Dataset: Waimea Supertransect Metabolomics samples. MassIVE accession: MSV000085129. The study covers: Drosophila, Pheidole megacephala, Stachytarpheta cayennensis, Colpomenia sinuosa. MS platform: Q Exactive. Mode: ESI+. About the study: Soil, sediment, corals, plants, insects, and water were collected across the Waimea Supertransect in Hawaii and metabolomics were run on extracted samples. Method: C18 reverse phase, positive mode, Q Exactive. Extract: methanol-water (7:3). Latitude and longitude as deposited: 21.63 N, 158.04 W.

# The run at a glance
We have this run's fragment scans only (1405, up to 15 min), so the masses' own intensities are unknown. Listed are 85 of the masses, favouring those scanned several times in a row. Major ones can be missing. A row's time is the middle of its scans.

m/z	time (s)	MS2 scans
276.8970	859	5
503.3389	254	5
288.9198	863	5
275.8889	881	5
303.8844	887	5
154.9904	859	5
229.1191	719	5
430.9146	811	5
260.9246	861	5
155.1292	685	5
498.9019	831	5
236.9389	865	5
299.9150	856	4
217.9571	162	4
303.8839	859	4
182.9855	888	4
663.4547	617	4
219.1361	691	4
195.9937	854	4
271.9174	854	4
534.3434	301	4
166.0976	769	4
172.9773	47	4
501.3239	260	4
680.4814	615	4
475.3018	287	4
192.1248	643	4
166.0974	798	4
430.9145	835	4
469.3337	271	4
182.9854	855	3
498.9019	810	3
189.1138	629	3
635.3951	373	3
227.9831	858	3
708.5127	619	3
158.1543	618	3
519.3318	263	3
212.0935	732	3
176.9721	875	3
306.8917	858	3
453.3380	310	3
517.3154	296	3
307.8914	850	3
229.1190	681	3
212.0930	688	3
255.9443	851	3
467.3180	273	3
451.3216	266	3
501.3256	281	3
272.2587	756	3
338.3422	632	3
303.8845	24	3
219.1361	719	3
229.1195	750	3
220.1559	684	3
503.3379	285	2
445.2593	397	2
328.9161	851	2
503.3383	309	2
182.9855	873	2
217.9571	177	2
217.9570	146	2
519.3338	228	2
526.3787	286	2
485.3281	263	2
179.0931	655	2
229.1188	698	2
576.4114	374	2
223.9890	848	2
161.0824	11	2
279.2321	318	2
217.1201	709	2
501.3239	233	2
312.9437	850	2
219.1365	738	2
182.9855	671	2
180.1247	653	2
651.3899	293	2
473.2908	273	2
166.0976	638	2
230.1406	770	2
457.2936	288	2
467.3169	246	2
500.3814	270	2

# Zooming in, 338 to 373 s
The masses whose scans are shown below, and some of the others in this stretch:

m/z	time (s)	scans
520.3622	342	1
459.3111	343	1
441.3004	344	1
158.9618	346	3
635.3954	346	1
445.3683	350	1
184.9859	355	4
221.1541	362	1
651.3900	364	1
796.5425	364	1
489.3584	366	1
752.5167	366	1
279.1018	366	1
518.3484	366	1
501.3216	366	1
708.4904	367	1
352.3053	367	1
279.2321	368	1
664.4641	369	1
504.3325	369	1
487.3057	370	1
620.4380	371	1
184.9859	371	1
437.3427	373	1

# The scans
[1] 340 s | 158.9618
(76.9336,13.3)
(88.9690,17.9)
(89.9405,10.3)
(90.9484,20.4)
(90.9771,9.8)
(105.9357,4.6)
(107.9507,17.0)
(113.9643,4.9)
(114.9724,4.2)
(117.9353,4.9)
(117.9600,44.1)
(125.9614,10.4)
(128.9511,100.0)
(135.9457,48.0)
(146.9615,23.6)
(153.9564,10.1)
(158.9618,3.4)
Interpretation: Likely salt cluster ion. Estimated probability 0.80.

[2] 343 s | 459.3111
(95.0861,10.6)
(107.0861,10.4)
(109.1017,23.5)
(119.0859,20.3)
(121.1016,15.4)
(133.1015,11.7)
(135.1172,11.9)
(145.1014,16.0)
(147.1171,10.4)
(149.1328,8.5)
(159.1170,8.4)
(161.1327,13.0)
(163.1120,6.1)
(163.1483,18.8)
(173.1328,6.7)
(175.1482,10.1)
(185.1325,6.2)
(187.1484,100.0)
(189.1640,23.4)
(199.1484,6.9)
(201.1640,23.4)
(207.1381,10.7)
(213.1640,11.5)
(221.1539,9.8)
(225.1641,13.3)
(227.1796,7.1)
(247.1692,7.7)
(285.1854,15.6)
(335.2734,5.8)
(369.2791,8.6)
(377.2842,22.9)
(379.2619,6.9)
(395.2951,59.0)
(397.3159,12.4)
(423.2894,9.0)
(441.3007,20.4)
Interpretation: Ion formula C28H43O5+; adduct and structure open. Estimated probability 0.99.
Peak formulas, by exact mass:
441.3007: C28H41O4+ (H2O lost)
423.2894: C28H39O3+ (2 H2O lost)
395.2951: C27H39O2+ (CH2O2 + H2O lost)
377.2842: C27H37O+
369.2791: C25H37O2+ (C3H6O3 lost)
335.2734: C25H35+ (C3H8O5 lost)
285.1854: C19H25O2+ (C9H18O3 lost)
227.1796: C17H23+
225.1641: C17H21+
221.1539: C14H21O2+
213.1640: C16H21+
207.1381: C13H19O2+
201.1640: C15H21+
199.1484: C15H19+
189.1640: C14H21+
187.1484: C14H19+
185.1325: C14H17+
175.1482: C13H19+
173.1328: C13H17+
163.1483: C12H19+
163.1120: C11H15O+
161.1327: C12H17+
159.1170: C12H15+
149.1328: C11H17+
147.1171: C11H15+
145.1014: C11H13+
135.1172: C10H15+
133.1015: C10H13+
121.1016: C9H13+
119.0859: C9H11+
109.1017: C8H13+
107.0861: C8H11+
95.0861: C7H11+

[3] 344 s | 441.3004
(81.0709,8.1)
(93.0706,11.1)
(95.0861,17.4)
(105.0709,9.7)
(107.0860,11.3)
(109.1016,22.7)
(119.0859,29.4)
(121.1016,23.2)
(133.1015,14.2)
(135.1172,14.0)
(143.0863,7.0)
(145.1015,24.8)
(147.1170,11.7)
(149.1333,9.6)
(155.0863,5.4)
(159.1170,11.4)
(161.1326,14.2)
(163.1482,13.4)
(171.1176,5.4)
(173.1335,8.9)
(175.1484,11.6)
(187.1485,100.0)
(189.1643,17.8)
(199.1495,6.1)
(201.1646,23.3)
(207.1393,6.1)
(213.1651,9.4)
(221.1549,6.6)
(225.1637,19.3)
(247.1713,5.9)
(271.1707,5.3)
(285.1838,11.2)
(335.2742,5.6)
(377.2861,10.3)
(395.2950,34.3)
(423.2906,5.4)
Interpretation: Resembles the [M+H-H2O]+ spectrum of arjunic acid (CC1(C)CCC2(C(=O)O)CCC3(C)C(=CCC4C5(C)CC(O)C(O)C(C)(C)C5CCC43C)C2C1O, m/z 471.3469); the precursor differs by -C2H6. (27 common, 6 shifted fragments) Ion formula C28H41O4+. Treat the relationship as a lead only.
Peak formulas, by exact mass:
423.2906: C28H39O3+ (H2O lost)
395.2950: C27H39O2+ (CH2O2 lost)
377.2861: C27H37O+ (CH2O2 + H2O lost)
213.1651: C16H21+
201.1646: C15H21+
189.1643: C14H21+
187.1485: C14H19+
175.1484: C13H19+
173.1335: C13H17+
171.1176: C13H15+
163.1482: C12H19+
161.1326: C12H17+
159.1170: C12H15+
155.0863: C12H11+
149.1333: C11H17+
147.1170: C11H15+
145.1015: C11H13+
143.0863: C11H11+
135.1172: C10H15+
133.1015: C10H13+
121.1016: C9H13+
119.0859: C9H11+
109.1016: C8H13+
107.0860: C8H11+
105.0709: C8H9+
95.0861: C7H11+
93.0706: C7H9+

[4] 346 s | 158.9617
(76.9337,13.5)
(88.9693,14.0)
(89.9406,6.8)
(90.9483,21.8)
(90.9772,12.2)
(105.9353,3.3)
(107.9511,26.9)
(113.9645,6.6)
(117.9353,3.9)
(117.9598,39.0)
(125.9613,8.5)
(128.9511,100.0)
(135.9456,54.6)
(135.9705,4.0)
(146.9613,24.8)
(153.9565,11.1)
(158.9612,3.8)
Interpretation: Likely salt cluster ion. Estimated probability 0.80.

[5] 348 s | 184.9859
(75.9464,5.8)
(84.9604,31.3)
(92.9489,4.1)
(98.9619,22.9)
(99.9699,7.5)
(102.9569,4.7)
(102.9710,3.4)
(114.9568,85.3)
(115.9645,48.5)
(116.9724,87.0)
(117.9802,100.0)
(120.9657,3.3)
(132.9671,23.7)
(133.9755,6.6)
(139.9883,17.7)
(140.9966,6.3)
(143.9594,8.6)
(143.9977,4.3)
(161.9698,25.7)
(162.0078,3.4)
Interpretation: Likely inorganic or metal-containing ion. Estimated probability 0.80.

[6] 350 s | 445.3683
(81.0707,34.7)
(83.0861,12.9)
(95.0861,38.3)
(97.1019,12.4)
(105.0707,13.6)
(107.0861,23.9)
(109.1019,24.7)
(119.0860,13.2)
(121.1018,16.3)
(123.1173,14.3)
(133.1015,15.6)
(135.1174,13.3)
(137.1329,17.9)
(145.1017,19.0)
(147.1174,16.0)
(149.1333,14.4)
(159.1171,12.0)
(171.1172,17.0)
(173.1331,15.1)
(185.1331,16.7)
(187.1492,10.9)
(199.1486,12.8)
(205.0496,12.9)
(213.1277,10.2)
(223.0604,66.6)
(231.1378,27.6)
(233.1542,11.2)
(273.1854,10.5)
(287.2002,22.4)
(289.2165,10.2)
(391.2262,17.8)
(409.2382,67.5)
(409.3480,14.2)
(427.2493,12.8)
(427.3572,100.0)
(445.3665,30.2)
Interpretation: Ion formula C29H49O3+; adduct and structure open. Estimated probability 0.96. Class: Steroids and steroid derivatives.
Possible structures for C29H48O3 [M+H]+ (probability):
b-hydroxy-4b-methyl-5a-cholest-7-ene-4a-carboxylate, CC(C)CCCC(C)C1CCC2C3=CCC4C(C)(CCC(O)C4(C)C(=O)O)C3CCC21C (0.06)
CCC(CCC(C)C1CCC2(O)C3=CC(=O)C4CC(O)CCC4(C)C3CCC12C)C(C)C (0.05)
other (0.89)
Peak formulas, by exact mass:
445.3665: C29H49O3+ (precursor)
427.3572: C29H47O2+ (H2O lost)
409.3480: C29H45O+ (2 H2O lost)
289.2165: C19H29O2+ (C10H20O lost)
273.1854: C18H25O2+ (C11H24O lost)
233.1542: C15H21O2+
213.1277: C15H17O+
199.1486: C15H19+
187.1492: C14H19+
185.1331: C14H17+
173.1331: C13H17+
171.1172: C13H15+
159.1171: C12H15+
149.1333: C11H17+
147.1174: C11H15+
145.1017: C11H13+
137.1329: C10H17+
135.1174: C10H15+
133.1015: C10H13+
123.1173: C9H15+
121.1018: C9H13+
119.0860: C9H11+
109.1019: C8H13+
107.0861: C8H11+
105.0707: C8H9+
97.1019: C7H13+
95.0861: C7H11+
83.0861: C6H11+
81.0707: C6H9+

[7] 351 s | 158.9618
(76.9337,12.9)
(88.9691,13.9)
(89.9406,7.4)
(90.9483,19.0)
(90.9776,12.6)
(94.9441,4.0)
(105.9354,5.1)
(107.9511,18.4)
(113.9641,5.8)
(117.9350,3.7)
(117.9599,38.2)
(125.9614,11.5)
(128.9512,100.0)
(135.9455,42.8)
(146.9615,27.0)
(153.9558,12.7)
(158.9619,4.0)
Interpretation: Likely salt cluster ion. Estimated probability 0.80.

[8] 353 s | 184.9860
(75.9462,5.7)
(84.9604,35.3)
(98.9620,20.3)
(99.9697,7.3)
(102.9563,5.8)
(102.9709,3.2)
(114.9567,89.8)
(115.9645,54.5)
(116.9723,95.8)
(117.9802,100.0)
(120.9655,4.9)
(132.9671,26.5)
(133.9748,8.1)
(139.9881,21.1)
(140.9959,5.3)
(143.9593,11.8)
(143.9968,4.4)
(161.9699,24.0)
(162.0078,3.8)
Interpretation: Likely inorganic or metal-containing ion. Estimated probability 0.80.

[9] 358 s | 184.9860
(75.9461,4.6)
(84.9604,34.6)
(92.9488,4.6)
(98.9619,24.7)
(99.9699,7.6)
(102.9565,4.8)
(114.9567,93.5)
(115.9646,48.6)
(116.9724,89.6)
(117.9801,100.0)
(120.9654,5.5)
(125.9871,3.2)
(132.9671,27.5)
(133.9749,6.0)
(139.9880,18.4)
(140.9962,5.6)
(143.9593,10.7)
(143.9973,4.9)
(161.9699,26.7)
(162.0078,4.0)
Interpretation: Likely inorganic or metal-containing ion. Estimated probability 0.80.

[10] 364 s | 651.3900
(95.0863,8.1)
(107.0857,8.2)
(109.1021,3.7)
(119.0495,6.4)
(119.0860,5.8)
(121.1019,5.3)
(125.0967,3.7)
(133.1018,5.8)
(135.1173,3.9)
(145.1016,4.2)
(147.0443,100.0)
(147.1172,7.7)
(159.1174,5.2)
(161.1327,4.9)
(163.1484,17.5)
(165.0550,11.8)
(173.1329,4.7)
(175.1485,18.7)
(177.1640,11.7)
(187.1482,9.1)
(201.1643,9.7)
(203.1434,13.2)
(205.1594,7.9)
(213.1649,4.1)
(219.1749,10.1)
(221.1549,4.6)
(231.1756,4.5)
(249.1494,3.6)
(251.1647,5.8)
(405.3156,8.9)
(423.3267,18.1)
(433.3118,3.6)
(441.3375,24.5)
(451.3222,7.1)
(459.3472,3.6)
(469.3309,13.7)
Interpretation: Tentative formulas, best first: C39H55O8+, score 0.78. The first would be C39H54O8 as [M+H]+. If C39H55O8+: fragments: 451.3222 C30H43O3+, 441.3375 C29H45O3+, 423.3267 C29H43O2+, 405.3156 C29H41O+, 251.1647 C15H23O3+, 231.1756 C16H23O+, 221.1549 C14H21O2+, 219.1749 C15H23O+, 213.1649 C16H21+, 205.1594 C14H21O+, 203.1434 C14H19O+, 201.1643 C15H21+, 187.1482 C14H19+, 177.1640 C13H21+, 175.1485 C13H19+, 173.1329 C13H17+, 165.0550 C9H9O3+, 163.1484 C12H19+, 161.1327 C12H17+, 159.1174 C12H15+, 147.1172 C11H15+, 147.0443 C9H7O2+, 145.1016 C11H13+, 133.1018 C10H13+, 121.1019 C9H13+, 119.0860 C9H11+, 119.0495 C8H7O+, 107.0857 C8H11+, 95.0863 C7H11+.

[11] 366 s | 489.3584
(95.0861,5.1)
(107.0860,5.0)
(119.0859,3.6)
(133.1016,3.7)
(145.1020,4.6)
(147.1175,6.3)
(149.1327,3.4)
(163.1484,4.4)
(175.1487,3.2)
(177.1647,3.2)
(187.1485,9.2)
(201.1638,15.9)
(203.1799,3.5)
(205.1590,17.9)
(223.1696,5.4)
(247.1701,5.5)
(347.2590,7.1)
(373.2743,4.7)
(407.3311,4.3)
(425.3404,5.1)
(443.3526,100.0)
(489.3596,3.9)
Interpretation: [M+H]+ of C30H48O5; a weak lead is Asiatic Acid, CC1CCC2(C(=O)O)CCC3(C)C(=CCC4C5(C)CC(O)C(O)C(C)(CO)C5CCC43C)C2C1C or something close to it. Estimated probability 0.59. Class: Prenol lipids.
Possible structures for C30H48O5 [M+H]+ (probability):
Asiatic Acid, CC1CCC2(C(=O)O)CCC3(C)C(=CCC4C5(C)CC(O)C(O)C(C)(CO)C5CCC43C)C2C1C (0.28)
bayogenin, CC1(C)CCC2(C(=O)O)CCC3(C)C(=CCC4C5(C)CC(O)C(O)C(C)(CO)C5CCC43C)C2C1 (0.22)
euscaphic acid, CC1CCC2(C(=O)O)CCC3(C)C(=CCC4C5(C)CC(O)C(O)C(C)(C)C5CCC43C)C2C1(C)O (0.17)
CC1C(O)CC2(C(=O)O)CCC3(C)C(=CCC4C5(C)CC(O)C(O)C(C)(C)C5CCC43C)C2C1C (0.04)
other (0.29)
Peak formulas, by exact mass:
489.3596: C30H49O5+ (precursor)
443.3526: C29H47O3+ (CH2O2 lost)
407.3311: C29H43O+
373.2743: C24H37O3+ (C6H12O2 lost)
347.2590: C22H35O3+ (C8H14O2 lost)
247.1701: C16H23O2+
223.1696: C14H23O2+
205.1590: C14H21O+
201.1638: C15H21+
187.1485: C14H19+
163.1484: C12H19+
147.1175: C11H15+
145.1020: C11H13+
107.0860: C8H11+
95.0861: C7H11+

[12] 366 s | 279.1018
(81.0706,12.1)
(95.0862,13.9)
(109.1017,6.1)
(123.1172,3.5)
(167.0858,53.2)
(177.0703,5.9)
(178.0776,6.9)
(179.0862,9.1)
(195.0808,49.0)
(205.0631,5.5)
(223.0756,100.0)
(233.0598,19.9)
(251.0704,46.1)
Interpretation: Ion formula C18H15O3+; adduct and structure open. Estimated probability 1.00.
Peak formulas, by exact mass:
251.0704: C16H11O3+ (C2H4 lost)
233.0598: C16H9O2+ (C2H6O lost)
223.0756: C15H11O2+ (C3H4O lost)
195.0808: C14H11O+ (C4H4O2 lost)
179.0862: C14H11+ (C4H4O3 lost)
177.0703: C14H9+ (C4H6O3 lost)
167.0858: C13H11+ (C5H4O3 lost)
81.0706: C6H9+ (C12H6O3 lost)

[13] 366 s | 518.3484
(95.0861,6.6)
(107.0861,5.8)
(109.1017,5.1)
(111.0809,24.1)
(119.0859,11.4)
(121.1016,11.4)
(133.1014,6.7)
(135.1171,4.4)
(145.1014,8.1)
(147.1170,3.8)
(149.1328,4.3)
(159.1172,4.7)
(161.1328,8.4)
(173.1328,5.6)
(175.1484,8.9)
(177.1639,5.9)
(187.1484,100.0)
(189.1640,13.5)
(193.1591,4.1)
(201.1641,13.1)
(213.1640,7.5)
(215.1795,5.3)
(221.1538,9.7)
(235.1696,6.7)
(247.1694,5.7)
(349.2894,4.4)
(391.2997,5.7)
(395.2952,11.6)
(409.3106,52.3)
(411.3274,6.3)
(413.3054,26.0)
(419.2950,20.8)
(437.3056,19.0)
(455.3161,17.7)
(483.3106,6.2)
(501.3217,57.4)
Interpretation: Likely formula C30H44O6 ([M+NH4]+, ion C30H48NO6+). Estimated probability 0.99.
Peak formulas, by exact mass:
501.3217: C30H45O6+ (NH3 lost)
483.3106: C30H43O5+ (H2O + NH3 lost)
455.3161: C29H43O4+ (CH5NO2 lost)
437.3056: C29H41O3+
419.2950: C29H39O2+
413.3054: C27H41O3+ (C3H7NO3 lost)
411.3274: C28H43O2+ (C2H5NO4 lost)
409.3106: C28H41O2+ (C2H7NO4 lost)
395.2952: C27H39O2+ (C3H9NO4 lost)
391.2997: C28H39O+
349.2894: C26H37+ (C4H11NO6 lost)
247.1694: C16H23O2+
235.1696: C15H23O2+
221.1538: C14H21O2+
215.1795: C16H23+
213.1640: C16H21+
201.1641: C15H21+
193.1591: C13H21O+
189.1640: C14H21+
187.1484: C14H19+
177.1639: C13H21+
175.1484: C13H19+
173.1328: C13H17+
161.1328: C12H17+
159.1172: C12H15+
149.1328: C11H17+
145.1014: C11H13+
135.1171: C10H15+
133.1014: C10H13+
121.1016: C9H13+
119.0859: C9H11+
111.0809: C7H11O+
109.1017: C8H13+
107.0861: C8H11+
95.0861: C7H11+

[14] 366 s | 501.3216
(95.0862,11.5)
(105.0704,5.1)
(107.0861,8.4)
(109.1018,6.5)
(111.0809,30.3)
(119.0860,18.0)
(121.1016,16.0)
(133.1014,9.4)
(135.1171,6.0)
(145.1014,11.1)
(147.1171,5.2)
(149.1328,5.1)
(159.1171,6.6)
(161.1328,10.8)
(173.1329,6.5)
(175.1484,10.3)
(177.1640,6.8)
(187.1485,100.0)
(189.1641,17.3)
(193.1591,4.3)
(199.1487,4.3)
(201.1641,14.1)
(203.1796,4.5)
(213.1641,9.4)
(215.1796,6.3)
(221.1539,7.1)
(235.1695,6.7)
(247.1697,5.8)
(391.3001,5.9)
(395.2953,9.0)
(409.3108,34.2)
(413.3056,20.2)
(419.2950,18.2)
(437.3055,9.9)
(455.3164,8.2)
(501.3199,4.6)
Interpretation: Elutes with scan 13, and together they fit one molecule, C30H44O6, as [M+NH4]+ there and [M+H]+ here. So this ion is probably C30H45O6+.
Peak formulas, by exact mass:
501.3199: C30H45O6+ (precursor)
455.3164: C29H43O4+ (CH2O2 lost)
437.3055: C29H41O3+ (CH2O2 + H2O lost)
419.2950: C29H39O2+
413.3056: C27H41O3+ (C3H4O3 lost)
409.3108: C28H41O2+ (C2H4O4 lost)
395.2953: C27H39O2+ (C3H6O4 lost)
391.3001: C28H39O+ (C2H6O5 lost)
247.1697: C16H23O2+
235.1695: C15H23O2+
221.1539: C14H21O2+
215.1796: C16H23+
213.1641: C16H21+
203.1796: C15H23+
201.1641: C15H21+
199.1487: C15H19+
193.1591: C13H21O+
189.1641: C14H21+
187.1485: C14H19+
177.1640: C13H21+
175.1484: C13H19+
173.1329: C13H17+
161.1328: C12H17+
159.1171: C12H15+
149.1328: C11H17+
147.1171: C11H15+
145.1014: C11H13+
135.1171: C10H15+
133.1014: C10H13+
121.1016: C9H13+
119.0860: C9H11+
111.0809: C7H11O+
109.1018: C8H13+
107.0861: C8H11+
105.0704: C8H9+
95.0862: C7H11+

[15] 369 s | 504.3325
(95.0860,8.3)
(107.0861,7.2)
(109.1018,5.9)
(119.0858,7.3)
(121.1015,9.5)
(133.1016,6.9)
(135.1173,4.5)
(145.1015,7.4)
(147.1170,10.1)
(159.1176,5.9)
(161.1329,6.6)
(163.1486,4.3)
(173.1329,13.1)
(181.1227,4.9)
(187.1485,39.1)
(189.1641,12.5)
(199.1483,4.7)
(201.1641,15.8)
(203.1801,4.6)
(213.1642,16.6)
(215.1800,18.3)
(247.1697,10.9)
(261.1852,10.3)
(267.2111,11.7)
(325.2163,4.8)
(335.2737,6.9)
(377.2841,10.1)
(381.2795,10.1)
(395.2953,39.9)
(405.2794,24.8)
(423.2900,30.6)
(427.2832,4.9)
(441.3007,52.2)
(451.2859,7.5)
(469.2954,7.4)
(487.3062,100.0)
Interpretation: Likely formula C29H42O6 ([M+NH4]+, ion C29H46NO6+). Estimated probability 0.99.
Peak formulas, by exact mass:
487.3062: C29H43O6+ (NH3 lost)
469.2954: C29H41O5+ (H2O + NH3 lost)
451.2859: C29H39O4+ (2 H2O + NH3 lost)
441.3007: C28H41O4+ (CH5NO2 lost)
423.2900: C28H39O3+
405.2794: C28H37O2+
395.2953: C27H39O2+ (C2H7NO4 lost)
381.2795: C26H37O2+ (C3H9NO4 lost)
377.2841: C27H37O+
335.2737: C25H35+ (C4H11NO6 lost)
325.2163: C22H29O2+ (C7H17NO4 lost)
267.2111: C20H27+
261.1852: C17H25O2+
247.1697: C16H23O2+
215.1800: C16H23+
213.1642: C16H21+
203.1801: C15H23+
201.1641: C15H21+
199.1483: C15H19+
189.1641: C14H21+
187.1485: C14H19+
181.1227: C11H17O2+
173.1329: C13H17+
163.1486: C12H19+
161.1329: C12H17+
159.1176: C12H15+
147.1170: C11H15+
145.1015: C11H13+
135.1173: C10H15+
133.1016: C10H13+
121.1015: C9H13+
119.0858: C9H11+
109.1018: C8H13+
107.0861: C8H11+
95.0860: C7H11+

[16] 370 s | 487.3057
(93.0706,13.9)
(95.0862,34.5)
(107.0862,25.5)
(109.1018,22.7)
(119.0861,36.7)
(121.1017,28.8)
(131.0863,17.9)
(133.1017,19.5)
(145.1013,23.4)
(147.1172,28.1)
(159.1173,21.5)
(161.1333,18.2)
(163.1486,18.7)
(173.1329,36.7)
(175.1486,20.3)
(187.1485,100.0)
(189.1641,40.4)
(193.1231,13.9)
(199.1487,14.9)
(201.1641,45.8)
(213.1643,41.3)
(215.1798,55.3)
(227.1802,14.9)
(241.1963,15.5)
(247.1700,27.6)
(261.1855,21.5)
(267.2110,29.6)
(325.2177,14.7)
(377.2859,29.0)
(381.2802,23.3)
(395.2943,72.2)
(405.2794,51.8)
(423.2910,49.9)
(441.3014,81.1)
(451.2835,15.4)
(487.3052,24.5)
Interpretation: Elutes with scan 15, and the two masses fit one molecule, C29H42O6, as [M+NH4]+ there and [M+H]+ here. So this ion is probably C29H43O6+.
Peak formulas, by exact mass:
487.3052: C29H43O6+ (precursor)
441.3014: C28H41O4+ (CH2O2 lost)
423.2910: C28H39O3+ (CH2O2 + H2O lost)
405.2794: C28H37O2+
381.2802: C26H37O2+ (C3H6O4 lost)
377.2859: C27H37O+ (C2H6O5 lost)
325.2177: C22H29O2+ (C7H14O4 lost)
267.2110: C20H27+
261.1855: C17H25O2+
247.1700: C16H23O2+
241.1963: C18H25+
227.1802: C17H23+
215.1798: C16H23+
213.1643: C16H21+
201.1641: C15H21+
199.1487: C15H19+
193.1231: C12H17O2+
189.1641: C14H21+
187.1485: C14H19+
175.1486: C13H19+
173.1329: C13H17+
163.1486: C12H19+
161.1333: C12H17+
159.1173: C12H15+
147.1172: C11H15+
145.1013: C11H13+
133.1017: C10H13+
131.0863: C10H11+
121.1017: C9H13+
119.0861: C9H11+
109.1018: C8H13+
107.0862: C8H11+
95.0862: C7H11+
93.0706: C7H9+

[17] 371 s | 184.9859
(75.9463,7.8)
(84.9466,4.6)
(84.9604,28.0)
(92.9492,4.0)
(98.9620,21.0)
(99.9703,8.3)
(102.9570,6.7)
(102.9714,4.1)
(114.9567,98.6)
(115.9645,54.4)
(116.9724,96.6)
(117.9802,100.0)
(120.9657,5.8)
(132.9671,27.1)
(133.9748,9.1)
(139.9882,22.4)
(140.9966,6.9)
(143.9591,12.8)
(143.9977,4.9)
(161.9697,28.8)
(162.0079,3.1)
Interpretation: Likely inorganic or metal-containing ion. Estimated probability 0.80.

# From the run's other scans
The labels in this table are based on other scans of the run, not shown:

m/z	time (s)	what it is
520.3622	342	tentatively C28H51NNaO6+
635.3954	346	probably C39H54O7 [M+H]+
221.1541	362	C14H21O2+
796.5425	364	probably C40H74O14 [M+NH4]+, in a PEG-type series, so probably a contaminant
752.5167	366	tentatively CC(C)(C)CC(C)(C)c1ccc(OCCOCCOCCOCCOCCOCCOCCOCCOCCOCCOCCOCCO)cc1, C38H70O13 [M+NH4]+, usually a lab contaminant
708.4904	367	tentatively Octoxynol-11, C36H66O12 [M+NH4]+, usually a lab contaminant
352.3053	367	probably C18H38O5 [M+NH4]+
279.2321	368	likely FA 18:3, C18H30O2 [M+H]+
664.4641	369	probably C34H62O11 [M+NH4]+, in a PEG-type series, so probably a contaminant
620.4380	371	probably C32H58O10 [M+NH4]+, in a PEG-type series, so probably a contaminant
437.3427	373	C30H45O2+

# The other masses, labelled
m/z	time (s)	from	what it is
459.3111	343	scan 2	C28H43O5+
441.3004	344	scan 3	C28H41O4+
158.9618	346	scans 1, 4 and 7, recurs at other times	probably a salt cluster ion (perhaps background, or a peak's tail)
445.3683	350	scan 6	C29H49O3+
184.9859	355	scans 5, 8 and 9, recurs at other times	probably an inorganic or metal-containing ion (perhaps background, or a peak's tail)
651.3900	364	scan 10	unlabelled
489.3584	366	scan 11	tentatively Asiatic Acid or an isomer, C30H48O5 [M+H]+
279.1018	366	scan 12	C18H15O3+
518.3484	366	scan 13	probably C30H44O6 [M+NH4]+
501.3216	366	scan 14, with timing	probably [M+H]+ of the molecule that gives 518.3484 (C30H44O6)
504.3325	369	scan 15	probably C29H42O6 [M+NH4]+
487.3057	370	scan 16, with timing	probably [M+H]+ of the molecule that gives 504.3325 (C29H42O6)
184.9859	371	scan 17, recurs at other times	probably an inorganic or metal-containing ion (perhaps background, or a peak's tail)

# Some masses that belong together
- At 366 s, 2 masses probably come from one molecule, C30H44O6: 518.3484 [M+NH4]+ and 501.3216 [M+H]+.
- At 369 s, 2 masses probably come from one molecule, C29H42O6: 504.3325 [M+NH4]+ and 487.3057 [M+H]+.